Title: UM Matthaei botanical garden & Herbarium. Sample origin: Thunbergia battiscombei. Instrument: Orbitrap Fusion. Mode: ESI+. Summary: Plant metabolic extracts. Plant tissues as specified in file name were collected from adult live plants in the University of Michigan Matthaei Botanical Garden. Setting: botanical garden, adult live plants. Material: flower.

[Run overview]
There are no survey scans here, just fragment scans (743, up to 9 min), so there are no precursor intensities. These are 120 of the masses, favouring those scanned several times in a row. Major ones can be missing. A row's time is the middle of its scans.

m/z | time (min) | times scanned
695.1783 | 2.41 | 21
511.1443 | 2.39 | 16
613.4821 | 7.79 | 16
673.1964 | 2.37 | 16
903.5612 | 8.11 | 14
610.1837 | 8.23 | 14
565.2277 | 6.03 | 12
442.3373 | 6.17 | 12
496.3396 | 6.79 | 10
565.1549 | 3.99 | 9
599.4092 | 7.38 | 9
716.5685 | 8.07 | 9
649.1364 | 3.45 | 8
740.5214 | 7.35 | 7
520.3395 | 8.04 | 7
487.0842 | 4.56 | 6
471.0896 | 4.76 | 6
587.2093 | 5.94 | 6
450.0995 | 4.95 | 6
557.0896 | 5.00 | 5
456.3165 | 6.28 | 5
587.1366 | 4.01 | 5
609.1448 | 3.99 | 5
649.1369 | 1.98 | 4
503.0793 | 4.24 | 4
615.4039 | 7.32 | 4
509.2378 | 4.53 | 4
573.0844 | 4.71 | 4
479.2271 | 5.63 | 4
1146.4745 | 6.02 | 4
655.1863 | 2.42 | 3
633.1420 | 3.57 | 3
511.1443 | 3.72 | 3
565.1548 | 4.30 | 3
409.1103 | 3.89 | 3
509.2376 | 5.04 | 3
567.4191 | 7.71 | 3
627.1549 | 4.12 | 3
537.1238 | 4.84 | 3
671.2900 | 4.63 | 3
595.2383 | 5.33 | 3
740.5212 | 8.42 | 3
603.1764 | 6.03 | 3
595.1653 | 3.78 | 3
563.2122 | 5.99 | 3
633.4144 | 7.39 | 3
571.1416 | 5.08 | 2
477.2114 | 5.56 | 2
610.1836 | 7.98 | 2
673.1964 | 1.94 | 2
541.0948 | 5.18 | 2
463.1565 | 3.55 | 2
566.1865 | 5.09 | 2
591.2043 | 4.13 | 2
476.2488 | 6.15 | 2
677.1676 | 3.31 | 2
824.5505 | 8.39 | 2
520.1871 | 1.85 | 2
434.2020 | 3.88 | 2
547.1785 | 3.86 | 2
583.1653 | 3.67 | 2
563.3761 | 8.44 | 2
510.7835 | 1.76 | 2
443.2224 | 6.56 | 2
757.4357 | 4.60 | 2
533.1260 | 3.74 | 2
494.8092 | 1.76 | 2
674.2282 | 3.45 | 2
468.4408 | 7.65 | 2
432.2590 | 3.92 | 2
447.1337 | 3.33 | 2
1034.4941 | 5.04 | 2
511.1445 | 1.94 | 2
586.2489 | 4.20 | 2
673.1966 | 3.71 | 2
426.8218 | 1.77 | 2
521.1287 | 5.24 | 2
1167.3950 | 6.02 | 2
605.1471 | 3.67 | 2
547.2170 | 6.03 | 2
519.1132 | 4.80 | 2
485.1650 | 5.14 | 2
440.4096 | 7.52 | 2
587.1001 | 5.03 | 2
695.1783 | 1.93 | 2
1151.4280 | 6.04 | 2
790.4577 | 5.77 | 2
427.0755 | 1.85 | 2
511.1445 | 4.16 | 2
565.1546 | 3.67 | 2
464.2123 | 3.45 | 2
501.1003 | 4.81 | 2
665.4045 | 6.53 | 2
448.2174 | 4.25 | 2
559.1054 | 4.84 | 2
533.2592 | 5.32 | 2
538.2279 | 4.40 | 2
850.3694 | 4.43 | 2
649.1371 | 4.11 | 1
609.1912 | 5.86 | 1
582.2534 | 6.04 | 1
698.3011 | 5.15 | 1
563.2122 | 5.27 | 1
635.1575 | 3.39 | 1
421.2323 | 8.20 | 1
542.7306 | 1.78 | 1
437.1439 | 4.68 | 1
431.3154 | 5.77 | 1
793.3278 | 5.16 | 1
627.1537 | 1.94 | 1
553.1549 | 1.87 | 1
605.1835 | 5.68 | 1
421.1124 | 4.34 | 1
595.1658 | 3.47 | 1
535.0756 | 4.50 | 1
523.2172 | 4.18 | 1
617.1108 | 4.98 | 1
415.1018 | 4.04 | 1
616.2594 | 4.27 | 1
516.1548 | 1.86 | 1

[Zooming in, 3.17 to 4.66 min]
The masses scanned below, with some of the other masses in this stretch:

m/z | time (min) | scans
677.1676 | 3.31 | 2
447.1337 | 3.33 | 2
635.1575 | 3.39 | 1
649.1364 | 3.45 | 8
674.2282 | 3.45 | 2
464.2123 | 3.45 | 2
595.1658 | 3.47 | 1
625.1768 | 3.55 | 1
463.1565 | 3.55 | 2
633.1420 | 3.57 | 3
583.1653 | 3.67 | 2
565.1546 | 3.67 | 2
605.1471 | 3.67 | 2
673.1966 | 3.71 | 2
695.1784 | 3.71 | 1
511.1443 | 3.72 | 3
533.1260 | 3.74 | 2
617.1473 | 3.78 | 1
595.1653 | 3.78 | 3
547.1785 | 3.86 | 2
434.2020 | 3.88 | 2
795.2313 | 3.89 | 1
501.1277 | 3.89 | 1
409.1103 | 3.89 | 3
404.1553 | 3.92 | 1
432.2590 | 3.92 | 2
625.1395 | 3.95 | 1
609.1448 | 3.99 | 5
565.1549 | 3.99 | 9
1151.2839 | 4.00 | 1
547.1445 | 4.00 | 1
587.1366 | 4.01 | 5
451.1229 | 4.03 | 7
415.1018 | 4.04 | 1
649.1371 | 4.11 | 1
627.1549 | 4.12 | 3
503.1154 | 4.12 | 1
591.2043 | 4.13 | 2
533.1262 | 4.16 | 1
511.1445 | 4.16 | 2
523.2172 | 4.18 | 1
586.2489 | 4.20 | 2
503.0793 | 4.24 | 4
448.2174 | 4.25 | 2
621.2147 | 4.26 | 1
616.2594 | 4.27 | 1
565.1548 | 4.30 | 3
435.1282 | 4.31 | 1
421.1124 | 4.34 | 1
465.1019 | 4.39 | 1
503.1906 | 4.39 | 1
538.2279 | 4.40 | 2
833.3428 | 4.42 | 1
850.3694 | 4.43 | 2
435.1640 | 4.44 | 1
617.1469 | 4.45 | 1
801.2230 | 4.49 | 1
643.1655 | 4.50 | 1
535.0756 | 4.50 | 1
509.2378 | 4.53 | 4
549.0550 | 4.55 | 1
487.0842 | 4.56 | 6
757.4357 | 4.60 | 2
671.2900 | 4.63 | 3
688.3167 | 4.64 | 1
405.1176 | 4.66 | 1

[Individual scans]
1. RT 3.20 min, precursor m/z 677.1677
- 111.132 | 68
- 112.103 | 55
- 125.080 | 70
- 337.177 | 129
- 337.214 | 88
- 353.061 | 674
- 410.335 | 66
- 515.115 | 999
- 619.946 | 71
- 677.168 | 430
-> Ion formula C29H34NaO17+; adduct and structure open.
Fragment ions: 337.177: C20H26NaO3+; 337.214: C21H30NaO2+; 515.115: C23H24NaO12+; 677.168: C29H34NaO17+ precursor

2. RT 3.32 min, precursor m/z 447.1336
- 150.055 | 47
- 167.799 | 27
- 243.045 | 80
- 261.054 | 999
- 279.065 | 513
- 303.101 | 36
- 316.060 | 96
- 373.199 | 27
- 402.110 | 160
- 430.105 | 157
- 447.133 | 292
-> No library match. Formula candidates: C28H19N2O4+ 0.71; C20H23N4O6S+ 0.28. Assuming C28H19N2O4+: assigned product ions: 316.060 C19H10NO4+, 279.065 C17H11O4+, 261.054 C17H9O3+, 150.055 C8H8NO2+.

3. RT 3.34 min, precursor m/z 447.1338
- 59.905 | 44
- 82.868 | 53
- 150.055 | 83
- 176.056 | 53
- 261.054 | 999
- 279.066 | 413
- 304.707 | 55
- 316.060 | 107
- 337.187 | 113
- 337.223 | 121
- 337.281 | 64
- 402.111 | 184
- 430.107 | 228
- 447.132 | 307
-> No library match. Formula candidates: C28H19N2O4+ 0.85; C20H23N4O6S+ 0.10. Assuming C28H19N2O4+: assigned product ions: 430.107 C28H16NO4+, 402.111 C27H16NO3+, 316.060 C19H10NO4+, 279.066 C17H11O4+, 261.054 C17H9O3+, 150.055 C8H8NO2+. Neutral losses: NH3 to 430.107, CH3NO to 402.111.

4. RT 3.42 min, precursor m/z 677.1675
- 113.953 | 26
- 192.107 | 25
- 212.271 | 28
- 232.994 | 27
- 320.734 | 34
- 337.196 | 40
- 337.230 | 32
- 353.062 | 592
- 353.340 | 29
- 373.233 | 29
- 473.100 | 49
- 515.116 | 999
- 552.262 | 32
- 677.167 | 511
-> Tentative composition C29H34NaO17+.
Fragment ions: 353.062: C17H14NaO7+; 515.116: C23H24NaO12+; 677.167: C29H34NaO17+ precursor

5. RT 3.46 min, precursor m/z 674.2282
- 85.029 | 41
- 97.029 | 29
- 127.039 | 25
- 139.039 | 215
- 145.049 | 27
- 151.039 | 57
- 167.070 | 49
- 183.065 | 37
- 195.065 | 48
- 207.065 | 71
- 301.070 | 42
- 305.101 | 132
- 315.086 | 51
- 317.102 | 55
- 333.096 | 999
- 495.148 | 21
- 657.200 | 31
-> [M+NH4]+ of C29H36O17; a weak lead is COc1cc(C2Oc3cc(O)cc(OC4OC(CO)C(O)C(O)C4O)c3C=C2OC2OC(CO)C(O)C(O)C2O)cc(OC)c1O or something close to it.
Fragment ions: 85.029: C4H5O2+; 139.039: C7H7O3+; 151.039: C8H7O3+; 167.070: C9H11O3+; 195.065: C10H11O4+; 207.065: C11H11O4+; 301.070: C16H13O6+; 315.086: C17H15O6+; 317.102: C17H17O6+; 333.096: C17H17O7+
Candidates for C29H36O17 [M+NH4]+, with the chance of each: COc1cc(C2Oc3cc(O)cc(OC4OC(CO)C(O)C(O)C4O)c3C=C2OC2OC(CO)C(O)C(O)C2O)cc(OC)c1O, p=9%; COc1cc(C2Oc3cc(O)cc(O)c3C=C2OC2OC(COC3OC(CO)C(O)C(O)C3O)C(O)C(O)C2O)cc(OC)c1O, p=4%; COc1cc(C2Oc3cc(O)cc(O)c3C=C2OC2OC(CO)C(O)C(O)C2OC2OC(CO)C(O)C(O)C2O)cc(OC)c1O, p=4%; not listed, p=83%

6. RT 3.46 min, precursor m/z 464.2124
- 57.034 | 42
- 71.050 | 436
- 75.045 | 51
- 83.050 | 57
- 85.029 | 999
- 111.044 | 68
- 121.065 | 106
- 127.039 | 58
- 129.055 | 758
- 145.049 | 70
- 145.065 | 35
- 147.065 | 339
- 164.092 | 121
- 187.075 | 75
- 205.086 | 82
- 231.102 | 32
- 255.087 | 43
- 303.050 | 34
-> Likely formula C20H30O11 ([M+NH4]+, ion C20H34NO11+).
Fragment ions: 57.034: C3H5O+; 71.050: C4H7O+; 75.045: C3H7O2+; 83.050: C5H7O+; 85.029: C4H5O2+; 111.044: C6H7O2+; 121.065: C8H9O+; 127.039: C6H7O3+; 129.055: C6H9O3+; 145.049: C6H9O4+; 147.065: C6H11O4+; 164.092: C6H14NO4+; 187.075: C12H11O2+; 205.086: C12H13O3+; 255.087: C12H15O6+
Candidates for C20H30O11 [M+NH4]+, with the chance of each: crosatoside B, CC1OC(OC2C(OCCc3ccc(O)cc3)OC(CO)C(O)C2O)C(O)C(O)C1O, p=8%; CC1OC(OCC2OC(Oc3ccc(CCO)cc3)C(O)C(O)C2O)C(O)C(O)C1O, p=7%; CC1OC(OCC2OC(OCCc3ccc(O)cc3)C(O)C(O)C2O)C(O)C(O)C1O, p=5%; not listed, p=80%

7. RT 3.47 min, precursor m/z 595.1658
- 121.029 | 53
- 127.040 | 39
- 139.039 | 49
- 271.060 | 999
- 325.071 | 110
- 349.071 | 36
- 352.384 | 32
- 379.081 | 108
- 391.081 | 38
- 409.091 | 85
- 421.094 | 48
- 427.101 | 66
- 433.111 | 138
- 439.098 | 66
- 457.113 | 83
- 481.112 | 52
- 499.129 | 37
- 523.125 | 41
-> Ion formula C27H31O15+; adduct and structure open.
Fragment ions: 121.029: C7H5O2+; 139.039: C7H7O3+; 271.060: C15H11O5+; 325.071: C18H13O6+; 427.101: C22H19O9+; 457.113: C23H21O10+; 481.112: C25H21O10+; 523.125: C27H23O11+

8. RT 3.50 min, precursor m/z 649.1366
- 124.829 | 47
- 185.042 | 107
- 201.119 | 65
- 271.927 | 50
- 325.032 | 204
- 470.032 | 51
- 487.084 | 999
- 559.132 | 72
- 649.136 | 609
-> [M+Na]+ of C27H30O17; a weak lead is q-Gal-glu, O=c1c(OC2OC(CO)C(O)C(O)C2O)c(-c2ccc(O)c(O)c2)oc2cc(OC3OC(CO)C(O)C(O)C3O)cc(O)c12 or something close to it.
Fragment ions: 185.042: C6H10NaO5+; 325.032: C15H10NaO7+; 487.084: C21H20NaO12+; 649.136: C27H30NaO17+ precursor

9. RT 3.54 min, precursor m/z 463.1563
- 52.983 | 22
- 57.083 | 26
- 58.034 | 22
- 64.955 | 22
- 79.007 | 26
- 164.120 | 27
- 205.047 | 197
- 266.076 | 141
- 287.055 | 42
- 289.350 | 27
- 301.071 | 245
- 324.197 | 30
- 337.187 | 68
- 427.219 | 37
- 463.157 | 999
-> Ion formula C21H28NaO10+; adduct and structure open. This scan alone may not settle the call.

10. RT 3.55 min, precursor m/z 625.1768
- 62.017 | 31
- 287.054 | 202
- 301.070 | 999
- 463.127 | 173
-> Tentative composition C28H33O16+.
Fragment ions: 287.054: C15H11O6+; 301.070: C16H13O6+

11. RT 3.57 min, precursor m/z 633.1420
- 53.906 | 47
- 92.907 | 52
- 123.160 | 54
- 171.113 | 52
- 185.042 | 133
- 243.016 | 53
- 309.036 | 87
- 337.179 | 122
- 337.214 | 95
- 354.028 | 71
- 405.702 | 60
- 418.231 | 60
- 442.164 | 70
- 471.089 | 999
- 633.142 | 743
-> Likely kaempferol 3,7-di-O-glucoside, O=c1c(OC2OC(CO)C(O)C(O)C2O)c(-c2ccc(O)cc2)oc2cc(OC3OC(CO)C(O)C(O)C3O)cc(O)c12 or a close isomer (C27H30O16, [M+Na]+).
Fragment ions: 185.042: C6H10NaO5+; 309.036: C15H10NaO6+; 337.179: C22H25O3+; 471.089: C21H20NaO11+; 633.142: C27H30NaO16+ precursor
Candidates for C27H30O16 [M+Na]+, with the chance of each: kaempferol 3,7-di-O-glucoside, O=c1c(OC2OC(CO)C(O)C(O)C2O)c(-c2ccc(O)cc2)oc2cc(OC3OC(CO)C(O)C(O)C3O)cc(O)c12, p=15%; Cyanidin-3,5-di-O-glucoside, [O-]c1cc(-c2[o+]c3cc(O)cc(OC4OC(CO)C(O)C(O)C4O)c3cc2OC2OC(CO)C(O)C(O)C2O)ccc1O, p=10%; not listed, p=75%

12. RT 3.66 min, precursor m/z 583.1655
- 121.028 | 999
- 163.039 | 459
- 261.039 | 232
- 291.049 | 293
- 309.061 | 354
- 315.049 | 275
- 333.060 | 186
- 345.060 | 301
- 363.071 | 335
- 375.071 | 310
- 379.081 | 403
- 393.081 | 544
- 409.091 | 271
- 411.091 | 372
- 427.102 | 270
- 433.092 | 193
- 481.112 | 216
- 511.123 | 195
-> Likely formula C26H30O15 ([M+H]+, ion C26H31O15+).
Fragment ions: 121.028: C7H5O2+; 163.039: C9H7O3+; 261.039: C13H9O6+; 291.049: C14H11O7+; 309.061: C14H13O8+; 315.049: C16H11O7+; 333.060: C16H13O8+; 345.060: C17H13O8+; 363.071: C17H15O9+; 375.071: C18H15O9+; 393.081: C18H17O10+; 411.091: C18H19O11+; 433.092: C24H17O8+; 481.112: C25H21O10+; 511.123: C26H23O11+
Candidates for C26H30O15 [M+H]+, with the chance of each: O=C(CC(=O)c1c(O)c(C2OCC(O)C(O)C2O)c(O)c(C2OC(CO)C(O)C(O)C2O)c1O)c1ccc(O)cc1, p=13%; not listed, p=87%

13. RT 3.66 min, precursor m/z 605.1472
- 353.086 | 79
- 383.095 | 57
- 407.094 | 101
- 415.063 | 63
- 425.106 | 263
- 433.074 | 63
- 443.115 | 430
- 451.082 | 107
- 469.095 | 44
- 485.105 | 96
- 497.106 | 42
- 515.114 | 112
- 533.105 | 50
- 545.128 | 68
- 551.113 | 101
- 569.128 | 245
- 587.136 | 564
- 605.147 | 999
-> Elutes with scan 12, and together they fit one molecule, C26H30O15, as [M+H]+ there and [M+Na]+ here. [M+Na]+ of C26H30O15; a weak lead is O=C(CC(=O)c1c(O)c(C2OCC(O)C(O)C2O)c(O)c(C2OC(CO)C(O)C(O)C2O)c1O)c1ccc(O)cc1 or something close to it.
Fragment ions: 353.086: C16H17O9+; 383.095: C15H20NaO10+; 407.094: C17H20NaO10+; 415.063: C18H16NaO10+; 425.106: C17H22NaO11+; 433.074: C18H18NaO11+; 443.115: C17H24NaO12+; 469.095: C18H22NaO13+; 485.105: C22H22NaO11+; 497.106: C23H22NaO11+; 545.128: C26H25O13+; 587.136: C26H28NaO14+ loss of H2O; 605.147: C26H30NaO15+ precursor
Candidates for C26H30O15 [M+Na]+, with the chance of each: O=C(CC(=O)c1c(O)c(C2OCC(O)C(O)C2O)c(O)c(C2OC(CO)C(O)C(O)C2O)c1O)c1ccc(O)cc1, p=37%; not listed, p=63%

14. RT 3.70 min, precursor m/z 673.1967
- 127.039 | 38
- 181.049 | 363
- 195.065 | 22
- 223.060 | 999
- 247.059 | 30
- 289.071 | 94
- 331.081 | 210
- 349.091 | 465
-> Ion formula C29H37O18+; adduct and structure open.
Fragment ions: 181.049: C9H9O4+; 223.060: C11H11O5+; 289.071: C15H13O6+; 331.081: C17H15O7+; 349.091: C17H17O8+

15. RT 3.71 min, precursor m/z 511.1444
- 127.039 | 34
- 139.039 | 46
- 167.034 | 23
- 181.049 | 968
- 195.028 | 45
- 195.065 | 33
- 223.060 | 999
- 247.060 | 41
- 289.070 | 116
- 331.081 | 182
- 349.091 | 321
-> Ion formula C23H27O13+; adduct and structure open.
Fragment ions: 139.039: C7H7O3+; 181.049: C9H9O4+; 195.028: C9H7O5+; 223.060: C11H11O5+; 247.060: C13H11O5+; 289.070: C15H13O6+; 331.081: C17H15O7+; 349.091: C17H17O8+

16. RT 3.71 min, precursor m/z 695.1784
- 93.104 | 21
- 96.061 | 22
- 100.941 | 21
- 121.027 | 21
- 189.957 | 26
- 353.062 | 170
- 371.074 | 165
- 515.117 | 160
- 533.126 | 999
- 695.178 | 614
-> Likely formula C29H36O18 ([M+Na]+, ion C29H36NaO18+).
Fragment ions: 371.074: C17H16NaO8+; 533.126: C23H26NaO13+; 695.178: C29H36NaO18+ precursor

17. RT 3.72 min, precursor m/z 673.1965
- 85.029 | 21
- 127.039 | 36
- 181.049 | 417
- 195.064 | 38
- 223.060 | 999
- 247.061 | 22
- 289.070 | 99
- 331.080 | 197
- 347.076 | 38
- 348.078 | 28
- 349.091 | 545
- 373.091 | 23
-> Comes out with scan 16, and the two masses fit one molecule, C29H36O18, as [M+Na]+ there and [M+H]+ here. That would make the ion C29H37O18+.
Fragment ions: 181.049: C9H9O4+; 223.060: C11H11O5+; 289.070: C15H13O6+; 331.080: C17H15O7+; 349.091: C17H17O8+

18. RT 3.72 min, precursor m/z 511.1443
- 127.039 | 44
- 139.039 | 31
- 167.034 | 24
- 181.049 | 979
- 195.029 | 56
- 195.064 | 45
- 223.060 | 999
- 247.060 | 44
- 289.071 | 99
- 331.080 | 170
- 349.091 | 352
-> Ion formula C23H27O13+; adduct and structure open.
Fragment ions: 127.039: C6H7O3+; 181.049: C9H9O4+; 195.029: C9H7O5+; 223.060: C11H11O5+; 247.060: C13H11O5+; 289.071: C15H13O6+; 331.080: C17H15O7+; 349.091: C17H17O8+

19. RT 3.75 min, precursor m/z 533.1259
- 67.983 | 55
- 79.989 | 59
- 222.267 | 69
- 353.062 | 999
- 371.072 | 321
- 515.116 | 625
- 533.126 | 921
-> Likely formula C23H26O13 ([M+Na]+, ion C23H26NaO13+).
Fragment ions: 353.062: C17H14NaO7+; 515.116: C23H24NaO12+ loss of H2O; 533.126: C23H26NaO13+ precursor

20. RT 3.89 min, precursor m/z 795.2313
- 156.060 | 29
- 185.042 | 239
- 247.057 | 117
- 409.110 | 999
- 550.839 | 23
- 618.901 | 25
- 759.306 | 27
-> Ion formula C34H44NaO20+; adduct and structure open.
Fragment ions: 185.042: C6H10NaO5+; 247.057: C11H12NaO5+; 409.110: C17H22NaO10+

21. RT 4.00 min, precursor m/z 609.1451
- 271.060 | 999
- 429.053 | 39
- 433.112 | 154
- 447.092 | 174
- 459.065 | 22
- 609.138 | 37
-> Likely formula C27H28O16 ([M+H]+, ion C27H29O16+).
Fragment ions: 271.060: C15H11O5+; 433.112: C21H21O10+; 447.092: C21H19O11+; 609.138: C27H29O16+ precursor
Candidates for C27H28O16 [M+H]+, with the chance of each: O=C(O)C1OC(Oc2cc(O)c3c(=O)cc(-c4ccc(OC5OC(CO)C(O)C(O)C5O)cc4)oc3c2)C(O)C(O)C1O (in silico), p=10%; O=C(O)C1OC(Oc2ccc(-c3cc(=O)c4c(O)cc(OC5OC(CO)C(O)C(O)C5O)cc4o3)cc2)C(O)C(O)C1O (in silico), p=6%; not listed, p=84%

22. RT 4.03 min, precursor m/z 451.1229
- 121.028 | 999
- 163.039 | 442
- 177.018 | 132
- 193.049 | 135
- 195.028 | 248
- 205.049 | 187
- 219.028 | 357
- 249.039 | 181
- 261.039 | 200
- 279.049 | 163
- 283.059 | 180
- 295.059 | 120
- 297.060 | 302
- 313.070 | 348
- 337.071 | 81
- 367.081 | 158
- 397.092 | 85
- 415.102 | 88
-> Tentatively 6C-glucosyl-2-hydroxynaringenin, O=C(CC(=O)c1c(O)cc(O)c(C2OC(CO)C(O)C(O)C2O)c1O)c1ccc(O)cc1 (C21H22O11, [M+H]+).
Fragment ions: 121.028: C7H5O2+; 163.039: C9H7O3+; 177.018: C9H5O4+; 193.049: C10H9O4+; 195.028: C9H7O5+; 205.049: C11H9O4+; 219.028: C11H7O5+; 249.039: C12H9O6+; 261.039: C13H9O6+; 279.049: C13H11O7+; 283.059: C16H11O5+; 297.060: C13H13O8+; 313.070: C17H13O6+; 337.071: C19H13O6+; 367.081: C20H15O7+; 397.092: C21H17O8+ loss of 3 H2O; 415.102: C21H19O9+ loss of 2 H2O
Candidates for C21H22O11 [M+H]+, with the chance of each: 6C-glucosyl-2-hydroxynaringenin, O=C(CC(=O)c1c(O)cc(O)c(C2OC(CO)C(O)C(O)C2O)c1O)c1ccc(O)cc1, p=56%; O=C1CC(O)(c2ccc(O)cc2)Oc2c1c(O)cc(O)c2C1OC(CO)C(O)C(O)C1O, p=5%; not listed, p=39%

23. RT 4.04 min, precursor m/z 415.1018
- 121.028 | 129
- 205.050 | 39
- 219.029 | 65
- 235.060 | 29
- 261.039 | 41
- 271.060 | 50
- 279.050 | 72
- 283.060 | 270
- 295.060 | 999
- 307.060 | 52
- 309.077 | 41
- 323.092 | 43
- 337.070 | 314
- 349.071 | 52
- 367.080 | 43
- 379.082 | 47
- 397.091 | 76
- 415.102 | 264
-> Appears at about the same time as scan 22, and together they fit one molecule, C21H22O11, as [M+H]+ there and [M+H-2H2O]+ here. The ion is then C21H19O9+.
Fragment ions: 121.028: C7H5O2+; 219.029: C11H7O5+; 261.039: C13H9O6+; 271.060: C15H11O5+; 279.050: C13H11O7+; 283.060: C16H11O5+; 295.060: C17H11O5+; 307.060: C18H11O5+; 323.092: C19H15O5+ loss of C2H4O4; 337.070: C19H13O6+ loss of C2H6O3; 349.071: C20H13O6+; 367.080: C20H15O7+ loss of CH4O2; 379.082: C21H15O7+ loss of 2 H2O; 397.091: C21H17O8+ loss of H2O; 415.102: C21H19O9+ precursor

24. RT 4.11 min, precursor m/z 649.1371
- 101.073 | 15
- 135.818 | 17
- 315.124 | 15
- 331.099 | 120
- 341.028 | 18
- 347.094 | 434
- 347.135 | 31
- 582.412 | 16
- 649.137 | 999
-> Likely formula C27H30O17 ([M+Na]+, ion C27H30NaO17+). Likely class: Flavonoids.
Fragment ions: 331.099: C12H20NaO9+; 347.094: C12H20NaO10+; 649.137: C27H30NaO17+ precursor

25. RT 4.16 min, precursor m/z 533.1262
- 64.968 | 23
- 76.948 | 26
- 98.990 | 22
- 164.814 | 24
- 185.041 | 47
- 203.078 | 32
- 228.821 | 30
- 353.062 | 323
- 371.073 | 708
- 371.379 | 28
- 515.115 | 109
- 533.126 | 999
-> Likely formula C23H26O13 ([M+Na]+, ion C23H26NaO13+).
Fragment ions: 185.041: C6H10NaO5+; 353.062: C17H14NaO7+; 371.073: C17H16NaO8+; 515.115: C23H24NaO12+ loss of H2O; 533.126: C23H26NaO13+ precursor

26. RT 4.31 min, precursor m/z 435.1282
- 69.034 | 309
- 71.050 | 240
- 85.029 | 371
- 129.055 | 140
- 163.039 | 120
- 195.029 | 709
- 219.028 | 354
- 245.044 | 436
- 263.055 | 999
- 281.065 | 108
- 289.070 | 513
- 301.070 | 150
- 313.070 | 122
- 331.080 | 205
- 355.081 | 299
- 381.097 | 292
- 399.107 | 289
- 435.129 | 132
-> Likely formula C21H22O10 ([M+H]+, ion C21H23O10+).
Fragment ions: 69.034: C4H5O+; 71.050: C4H7O+; 85.029: C4H5O2+; 129.055: C6H9O3+; 163.039: C9H7O3+; 195.029: C9H7O5+; 219.028: C11H7O5+; 245.044: C13H9O5+; 263.055: C13H11O6+; 281.065: C13H13O7+; 289.070: C15H13O6+; 301.070: C16H13O6+; 313.070: C17H13O6+; 331.080: C17H15O7+; 355.081: C19H15O7+; 381.097: C21H17O7+ loss of 3 H2O; 399.107: C21H19O8+ loss of 2 H2O; 435.129: C21H23O10+ precursor

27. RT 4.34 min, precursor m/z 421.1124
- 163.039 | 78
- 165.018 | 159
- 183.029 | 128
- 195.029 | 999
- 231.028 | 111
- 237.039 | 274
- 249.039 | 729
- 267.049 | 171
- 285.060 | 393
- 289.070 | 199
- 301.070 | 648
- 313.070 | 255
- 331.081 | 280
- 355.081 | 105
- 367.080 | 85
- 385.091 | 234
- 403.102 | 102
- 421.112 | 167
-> Likely formula C20H20O10 ([M+H]+, ion C20H21O10+).
Fragment ions: 163.039: C9H7O3+; 165.018: C8H5O4+; 183.029: C8H7O5+; 195.029: C9H7O5+; 231.028: C12H7O5+; 237.039: C11H9O6+; 249.039: C12H9O6+; 267.049: C12H11O7+; 285.060: C12H13O8+; 289.070: C15H13O6+; 301.070: C16H13O6+; 313.070: C17H13O6+; 331.081: C17H15O7+ loss of C3H6O3; 355.081: C19H15O7+; 367.080: C20H15O7+ loss of 3 H2O; 385.091: C20H17O8+ loss of 2 H2O; 403.102: C20H19O9+ loss of H2O; 421.112: C20H21O10+ precursor
Candidates for C20H20O10 [M+H]+, with the chance of each: O=C1CC(c2ccc(O)c(O)c2)Oc2c1c(O)cc(O)c2C1OCC(O)C(O)C1O (in silico), p=10%; not listed, p=90%

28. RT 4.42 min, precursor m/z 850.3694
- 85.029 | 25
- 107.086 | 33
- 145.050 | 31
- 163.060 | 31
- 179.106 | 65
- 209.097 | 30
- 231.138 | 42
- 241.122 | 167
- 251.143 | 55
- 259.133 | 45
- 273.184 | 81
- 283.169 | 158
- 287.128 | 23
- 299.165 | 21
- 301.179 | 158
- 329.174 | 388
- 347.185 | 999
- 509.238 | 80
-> Likely formula C38H56O20 ([M+NH4]+, ion C38H60NO20+).
Fragment ions: 179.106: C11H15O2+; 231.138: C15H19O2+; 241.122: C16H17O2+; 251.143: C18H19O+; 259.133: C16H19O3+; 273.184: C18H25O2+; 283.169: C19H23O2+; 301.179: C19H25O3+; 329.174: C20H25O4+; 347.185: C20H27O5+; 509.238: C26H37O10+

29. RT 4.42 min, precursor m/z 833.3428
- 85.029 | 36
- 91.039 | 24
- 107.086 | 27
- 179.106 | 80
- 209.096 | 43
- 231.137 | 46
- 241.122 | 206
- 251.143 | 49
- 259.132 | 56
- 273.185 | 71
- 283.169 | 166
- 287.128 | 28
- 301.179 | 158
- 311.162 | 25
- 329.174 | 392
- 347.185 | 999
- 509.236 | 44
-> Elutes with scan 28, and together they fit one molecule, C38H56O20, as [M+NH4]+ there and [M+H]+ here. So this ion is probably C38H57O20+.
Fragment ions: 179.106: C11H15O2+; 209.096: C15H13O+; 231.137: C15H19O2+; 241.122: C16H17O2+; 251.143: C18H19O+; 259.132: C16H19O3+; 273.185: C18H25O2+; 283.169: C19H23O2+; 301.179: C19H25O3+; 329.174: C20H25O4+; 347.185: C20H27O5+

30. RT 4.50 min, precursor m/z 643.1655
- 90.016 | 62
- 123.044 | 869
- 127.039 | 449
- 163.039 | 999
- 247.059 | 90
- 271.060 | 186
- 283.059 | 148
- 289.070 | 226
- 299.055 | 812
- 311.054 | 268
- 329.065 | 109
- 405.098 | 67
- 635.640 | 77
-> Likely formula C31H30O15 ([M+H]+, ion C31H31O15+).
Fragment ions: 123.044: C7H7O2+; 127.039: C6H7O3+; 163.039: C9H7O3+; 247.059: C13H11O5+; 271.060: C15H11O5+; 283.059: C16H11O5+; 289.070: C15H13O6+; 299.055: C16H11O6+; 311.054: C17H11O6+; 329.065: C17H13O7+

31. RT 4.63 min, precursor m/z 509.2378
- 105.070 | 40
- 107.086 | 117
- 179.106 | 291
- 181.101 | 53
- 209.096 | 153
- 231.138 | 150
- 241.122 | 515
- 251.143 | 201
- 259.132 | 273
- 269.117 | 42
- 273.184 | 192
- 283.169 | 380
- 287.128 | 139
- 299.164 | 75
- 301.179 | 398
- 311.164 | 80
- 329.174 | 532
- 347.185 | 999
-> Ion formula C26H37O10+; adduct and structure open.
Fragment ions: 107.086: C8H11+; 179.106: C11H15O2+; 181.101: C14H13+; 209.096: C15H13O+; 231.138: C15H19O2+; 241.122: C16H17O2+; 251.143: C18H19O+; 259.132: C16H19O3+; 269.117: C17H17O3+; 273.184: C18H25O2+; 283.169: C19H23O2+; 287.128: C17H19O4+; 299.164: C19H23O3+; 301.179: C19H25O3+; 311.164: C20H23O3+; 329.174: C20H25O4+; 347.185: C20H27O5+

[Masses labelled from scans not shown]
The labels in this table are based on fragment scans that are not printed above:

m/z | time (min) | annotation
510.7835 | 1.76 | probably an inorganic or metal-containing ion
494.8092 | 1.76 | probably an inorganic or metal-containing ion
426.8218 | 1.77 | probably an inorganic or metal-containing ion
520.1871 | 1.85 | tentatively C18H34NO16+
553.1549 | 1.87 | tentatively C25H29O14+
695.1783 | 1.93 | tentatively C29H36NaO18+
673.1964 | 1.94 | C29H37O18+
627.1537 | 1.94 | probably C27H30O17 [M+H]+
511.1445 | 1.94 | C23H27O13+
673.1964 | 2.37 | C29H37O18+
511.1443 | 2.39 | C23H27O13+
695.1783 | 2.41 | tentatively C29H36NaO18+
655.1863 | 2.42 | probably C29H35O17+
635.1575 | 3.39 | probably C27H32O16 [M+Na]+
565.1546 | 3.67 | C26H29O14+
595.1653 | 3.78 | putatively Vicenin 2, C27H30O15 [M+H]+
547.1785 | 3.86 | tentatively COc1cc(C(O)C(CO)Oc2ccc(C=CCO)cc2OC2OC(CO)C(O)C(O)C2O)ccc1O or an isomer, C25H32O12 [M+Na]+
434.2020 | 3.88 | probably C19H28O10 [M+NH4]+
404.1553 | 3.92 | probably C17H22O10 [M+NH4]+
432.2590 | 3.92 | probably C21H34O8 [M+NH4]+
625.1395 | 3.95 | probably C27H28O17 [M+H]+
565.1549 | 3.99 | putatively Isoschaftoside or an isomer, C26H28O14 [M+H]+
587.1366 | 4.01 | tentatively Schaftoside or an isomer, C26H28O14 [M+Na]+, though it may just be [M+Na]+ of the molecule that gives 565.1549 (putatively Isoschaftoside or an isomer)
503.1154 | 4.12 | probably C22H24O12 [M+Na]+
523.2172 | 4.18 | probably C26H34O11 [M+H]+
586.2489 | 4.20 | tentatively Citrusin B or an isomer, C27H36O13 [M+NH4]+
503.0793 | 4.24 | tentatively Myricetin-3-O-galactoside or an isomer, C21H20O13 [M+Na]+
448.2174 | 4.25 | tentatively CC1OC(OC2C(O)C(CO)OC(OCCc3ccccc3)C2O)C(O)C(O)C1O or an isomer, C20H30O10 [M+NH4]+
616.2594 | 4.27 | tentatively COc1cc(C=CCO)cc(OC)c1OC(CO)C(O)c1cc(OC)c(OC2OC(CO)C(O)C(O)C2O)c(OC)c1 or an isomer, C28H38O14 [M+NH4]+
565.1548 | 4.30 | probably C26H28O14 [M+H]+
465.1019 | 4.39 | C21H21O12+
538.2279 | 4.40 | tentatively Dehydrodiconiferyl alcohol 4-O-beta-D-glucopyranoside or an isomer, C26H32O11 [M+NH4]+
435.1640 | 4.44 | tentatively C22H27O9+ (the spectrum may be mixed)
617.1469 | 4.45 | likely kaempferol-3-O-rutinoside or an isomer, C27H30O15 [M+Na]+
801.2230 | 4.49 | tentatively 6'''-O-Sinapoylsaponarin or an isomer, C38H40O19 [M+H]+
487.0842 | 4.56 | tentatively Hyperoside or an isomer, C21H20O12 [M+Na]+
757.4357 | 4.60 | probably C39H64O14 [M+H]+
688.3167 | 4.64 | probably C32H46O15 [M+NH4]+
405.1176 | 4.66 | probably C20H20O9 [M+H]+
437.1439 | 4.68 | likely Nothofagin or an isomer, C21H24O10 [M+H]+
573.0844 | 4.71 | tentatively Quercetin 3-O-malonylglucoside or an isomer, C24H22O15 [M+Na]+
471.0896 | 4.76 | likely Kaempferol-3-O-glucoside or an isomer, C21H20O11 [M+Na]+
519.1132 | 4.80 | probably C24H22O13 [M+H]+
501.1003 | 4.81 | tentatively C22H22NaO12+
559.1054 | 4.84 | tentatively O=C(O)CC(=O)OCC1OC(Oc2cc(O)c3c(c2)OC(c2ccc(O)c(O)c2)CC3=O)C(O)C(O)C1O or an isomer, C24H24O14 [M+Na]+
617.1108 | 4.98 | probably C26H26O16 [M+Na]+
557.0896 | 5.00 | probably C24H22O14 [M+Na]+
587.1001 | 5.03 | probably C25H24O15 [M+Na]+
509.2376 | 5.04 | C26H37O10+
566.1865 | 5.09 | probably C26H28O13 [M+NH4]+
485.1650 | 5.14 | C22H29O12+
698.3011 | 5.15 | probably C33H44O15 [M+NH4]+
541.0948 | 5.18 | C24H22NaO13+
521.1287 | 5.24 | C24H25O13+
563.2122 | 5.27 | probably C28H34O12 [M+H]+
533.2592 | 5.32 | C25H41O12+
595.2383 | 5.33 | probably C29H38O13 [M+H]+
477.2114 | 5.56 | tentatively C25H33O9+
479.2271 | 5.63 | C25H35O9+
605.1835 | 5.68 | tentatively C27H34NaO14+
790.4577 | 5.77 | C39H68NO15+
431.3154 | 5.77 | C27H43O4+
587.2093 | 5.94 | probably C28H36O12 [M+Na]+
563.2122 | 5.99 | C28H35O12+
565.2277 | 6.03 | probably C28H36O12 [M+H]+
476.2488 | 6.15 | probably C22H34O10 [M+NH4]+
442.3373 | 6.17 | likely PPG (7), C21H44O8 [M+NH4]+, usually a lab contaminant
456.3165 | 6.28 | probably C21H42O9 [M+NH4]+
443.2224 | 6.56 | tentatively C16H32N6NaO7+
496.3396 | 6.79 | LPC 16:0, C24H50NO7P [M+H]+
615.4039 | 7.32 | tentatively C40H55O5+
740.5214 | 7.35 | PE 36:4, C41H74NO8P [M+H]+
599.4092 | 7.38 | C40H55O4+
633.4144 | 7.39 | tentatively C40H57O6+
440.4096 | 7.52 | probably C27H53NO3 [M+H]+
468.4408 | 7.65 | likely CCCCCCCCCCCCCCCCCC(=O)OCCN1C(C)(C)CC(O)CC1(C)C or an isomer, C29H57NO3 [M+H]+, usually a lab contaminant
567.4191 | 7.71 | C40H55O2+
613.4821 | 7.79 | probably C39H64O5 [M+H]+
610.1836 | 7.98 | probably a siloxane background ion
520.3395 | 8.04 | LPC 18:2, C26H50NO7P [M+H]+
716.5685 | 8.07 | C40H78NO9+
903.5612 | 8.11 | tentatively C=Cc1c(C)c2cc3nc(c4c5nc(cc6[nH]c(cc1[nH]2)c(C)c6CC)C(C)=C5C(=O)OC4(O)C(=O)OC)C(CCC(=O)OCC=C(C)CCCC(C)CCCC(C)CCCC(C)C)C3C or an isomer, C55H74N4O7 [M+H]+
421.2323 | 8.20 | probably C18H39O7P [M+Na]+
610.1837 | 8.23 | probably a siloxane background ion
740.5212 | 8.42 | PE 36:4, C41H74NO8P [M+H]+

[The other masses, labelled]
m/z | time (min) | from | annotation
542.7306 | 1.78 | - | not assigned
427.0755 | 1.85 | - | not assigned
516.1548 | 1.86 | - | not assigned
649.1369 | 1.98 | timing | probably [M+Na]+ of the molecule that gives 627.1537 (C27H30O17)
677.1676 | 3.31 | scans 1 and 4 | C29H34NaO17+
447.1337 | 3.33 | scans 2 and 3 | not assigned
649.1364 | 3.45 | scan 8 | tentatively q-Gal-glu or an isomer, C27H30O17 [M+Na]+
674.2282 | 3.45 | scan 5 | tentatively COc1cc(C2Oc3cc(O)cc(OC4OC(CO)C(O)C(O)C4O)c3C=C2OC2OC(CO)C(O)C(O)C2O)cc(OC)c1O or an isomer, C29H36O17 [M+NH4]+
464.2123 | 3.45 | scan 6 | probably C20H30O11 [M+NH4]+
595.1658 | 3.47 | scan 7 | C27H31O15+
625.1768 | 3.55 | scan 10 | tentatively C28H33O16+
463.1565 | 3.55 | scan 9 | probably C21H28NaO10+
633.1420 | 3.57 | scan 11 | likely kaempferol 3,7-di-O-glucoside or an isomer, C27H30O16 [M+Na]+
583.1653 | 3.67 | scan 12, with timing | probably [M+H]+ of the molecule that gives 605.1471 (C26H30O15)
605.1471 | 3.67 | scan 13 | tentatively O=C(CC(=O)c1c(O)c(C2OCC(O)C(O)C2O)c(O)c(C2OC(CO)C(O)C(O)C2O)c1O)c1ccc(O)cc1 or an isomer, C26H30O15 [M+Na]+
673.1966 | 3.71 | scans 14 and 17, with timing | probably [M+H]+ of the molecule that gives 695.1784 (C29H36O18)
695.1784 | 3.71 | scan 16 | probably C29H36O18 [M+Na]+
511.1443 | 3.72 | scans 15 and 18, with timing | probably [M+H]+ of the molecule that gives 533.1260 (C23H26O13)
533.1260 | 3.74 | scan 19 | probably C23H26O13 [M+Na]+
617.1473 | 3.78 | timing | probably [M+Na]+ of the molecule that gives 595.1653 (putatively Vicenin 2)
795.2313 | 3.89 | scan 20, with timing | probably [2M+Na]+ of the molecule that gives 404.1553 (C17H22O10)
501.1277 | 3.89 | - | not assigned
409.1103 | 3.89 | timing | probably [M+Na]+ of the molecule that gives 404.1553 (C17H22O10)
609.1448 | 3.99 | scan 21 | probably C27H28O16 [M+H]+
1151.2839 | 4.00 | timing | probably [2M+Na]+ of the molecule that gives 565.1549 (putatively Isoschaftoside or an isomer)
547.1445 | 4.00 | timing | probably [M+H-H2O]+ of the molecule that gives 565.1549 (putatively Isoschaftoside or an isomer)
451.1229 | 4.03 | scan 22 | tentatively 6C-glucosyl-2-hydroxynaringenin, C21H22O11 [M+H]+
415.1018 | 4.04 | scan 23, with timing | probably [M+H-2H2O]+ of the molecule that gives 451.1229 (tentatively 6C-glucosyl-2-hydroxynaringenin)
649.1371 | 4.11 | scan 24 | probably C27H30O17 [M+Na]+
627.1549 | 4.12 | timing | probably [M+H]+ of the molecule that gives 649.1371 (C27H30O17)
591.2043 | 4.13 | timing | probably [M+Na]+ of the molecule that gives 586.2489 (tentatively Citrusin B or an isomer)
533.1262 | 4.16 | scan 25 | probably C23H26O13 [M+Na]+
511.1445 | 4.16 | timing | probably [M+H]+ of the molecule that gives 533.1262 (C23H26O13)
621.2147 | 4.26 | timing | probably [M+Na]+ of the molecule that gives 616.2594 (C28H38O14)
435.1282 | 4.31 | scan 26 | probably C21H22O10 [M+H]+
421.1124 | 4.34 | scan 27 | probably C20H20O10 [M+H]+
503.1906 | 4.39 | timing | probably [M+H-H2O]+ of the molecule that gives 538.2279 (C26H32O11)
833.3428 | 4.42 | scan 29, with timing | probably [M+H]+ of the molecule that gives 850.3694 (C38H56O20)
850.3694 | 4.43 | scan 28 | probably C38H56O20 [M+NH4]+
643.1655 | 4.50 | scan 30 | probably C31H30O15 [M+H]+
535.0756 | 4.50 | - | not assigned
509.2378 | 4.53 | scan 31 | C26H37O10+
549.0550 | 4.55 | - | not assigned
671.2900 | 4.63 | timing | probably [M+H]+ of the molecule that gives 688.3167 (C32H46O15)
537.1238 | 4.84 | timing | probably [M+H]+ of the molecule that gives 559.1054 (C24H24O14)
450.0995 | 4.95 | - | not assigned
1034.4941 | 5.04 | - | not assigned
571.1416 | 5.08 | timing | probably [M+Na]+ of the molecule that gives 566.1865 (C26H28O13)
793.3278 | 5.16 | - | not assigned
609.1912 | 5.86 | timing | probably [M+2Na-H]+ of the molecule that gives 587.2093 (C28H36O12)
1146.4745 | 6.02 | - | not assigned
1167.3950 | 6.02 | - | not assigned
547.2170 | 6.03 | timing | probably [M+H-H2O]+ of the molecule that gives 565.2277 (C28H36O12)
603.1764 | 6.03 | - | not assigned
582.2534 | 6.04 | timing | probably [M+NH4]+ of the molecule that gives 565.2277 (C28H36O12)
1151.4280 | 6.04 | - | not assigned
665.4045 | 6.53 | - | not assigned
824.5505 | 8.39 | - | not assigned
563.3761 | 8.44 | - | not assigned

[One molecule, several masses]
- At 1.94 min, 2 masses probably come from one molecule, C27H30O17: 627.1537 [M+H]+ and 649.1369 [M+Na]+.
- At 3.67 min, 2 masses probably come from one molecule, tentatively O=C(CC(=O)c1c(O)c(C2OCC(O)C(O)C2O)c(O)c(C2OC(CO)C(O)C(O)C2O)c1O)c1ccc(O)cc1 or an isomer (C26H30O15): 605.1471 [M+Na]+ and 583.1653 [M+H]+.
- At 3.71 min, 2 masses probably come from one molecule, C29H36O18: 695.1784 [M+Na]+ and 673.1966 [M+H]+.
- At 3.74 min, 2 masses probably come from one molecule, C23H26O13: 533.1260 [M+Na]+ and 511.1443 [M+H]+.
- At 3.78 min, 2 masses probably come from one molecule, putatively Vicenin 2 (C27H30O15): 595.1653 [M+H]+ and 617.1473 [M+Na]+.
- At 3.92 min, 3 masses probably come from one molecule, C17H22O10: 404.1553 [M+NH4]+, 409.1103 [M+Na]+ and 795.2313 [2M+Na]+.
- At 3.99 min, 3 masses probably come from one molecule, putatively Isoschaftoside or an isomer (C26H28O14): 565.1549 [M+H]+, 547.1445 [M+H-H2O]+ and 1151.2839 [2M+Na]+.
- At 4.03 min, 2 masses probably come from one molecule, tentatively 6C-glucosyl-2-hydroxynaringenin (C21H22O11): 451.1229 [M+H]+ and 415.1018 [M+H-2H2O]+.
- At 4.11 min, 2 masses probably come from one molecule, C27H30O17: 649.1371 [M+Na]+ and 627.1549 [M+H]+.
- At 4.16 min, 2 masses probably come from one molecule, C23H26O13: 533.1262 [M+Na]+ and 511.1445 [M+H]+.
- At 4.20 min, 2 masses probably come from one molecule, tentatively Citrusin B or an isomer (C27H36O13): 586.2489 [M+NH4]+ and 591.2043 [M+Na]+.
- At 4.27 min, 2 masses probably come from one molecule, tentatively COc1cc(C=CCO)cc(OC)c1OC(CO)C(O)c1cc(OC)c(OC2OC(CO)C(O)C(O)C2O)c(OC)c1 or an isomer (C28H38O14): 616.2594 [M+NH4]+ and 621.2147 [M+Na]+.
- At 4.40 min, 2 masses probably come from one molecule, tentatively Dehydrodiconiferyl alcohol 4-O-beta-D-glucopyranoside or an isomer (C26H32O11): 538.2279 [M+NH4]+ and 503.1906 [M+H-H2O]+.
- At 4.43 min, 2 masses probably come from one molecule, C38H56O20: 850.3694 [M+NH4]+ and 833.3428 [M+H]+.
- At 4.64 min, 2 masses probably come from one molecule, C32H46O15: 688.3167 [M+NH4]+ and 671.2900 [M+H]+.
- At 4.84 min, 2 masses probably come from one molecule, tentatively O=C(O)CC(=O)OCC1OC(Oc2cc(O)c3c(c2)OC(c2ccc(O)c(O)c2)CC3=O)C(O)C(O)C1O or an isomer (C24H24O14): 559.1054 [M+Na]+ and 537.1238 [M+H]+.
- At 5.09 min, 2 masses probably come from one molecule, C26H28O13: 566.1865 [M+NH4]+ and 571.1416 [M+Na]+.
- At 5.94 min, 2 masses probably come from one molecule, C28H36O12: 587.2093 [M+Na]+ and 609.1912 [M+2Na-H]+.
- At 6.03 min, 3 masses probably come from one molecule, C28H36O12: 565.2277 [M+H]+, 582.2534 [M+NH4]+ and 547.2170 [M+H-H2O]+.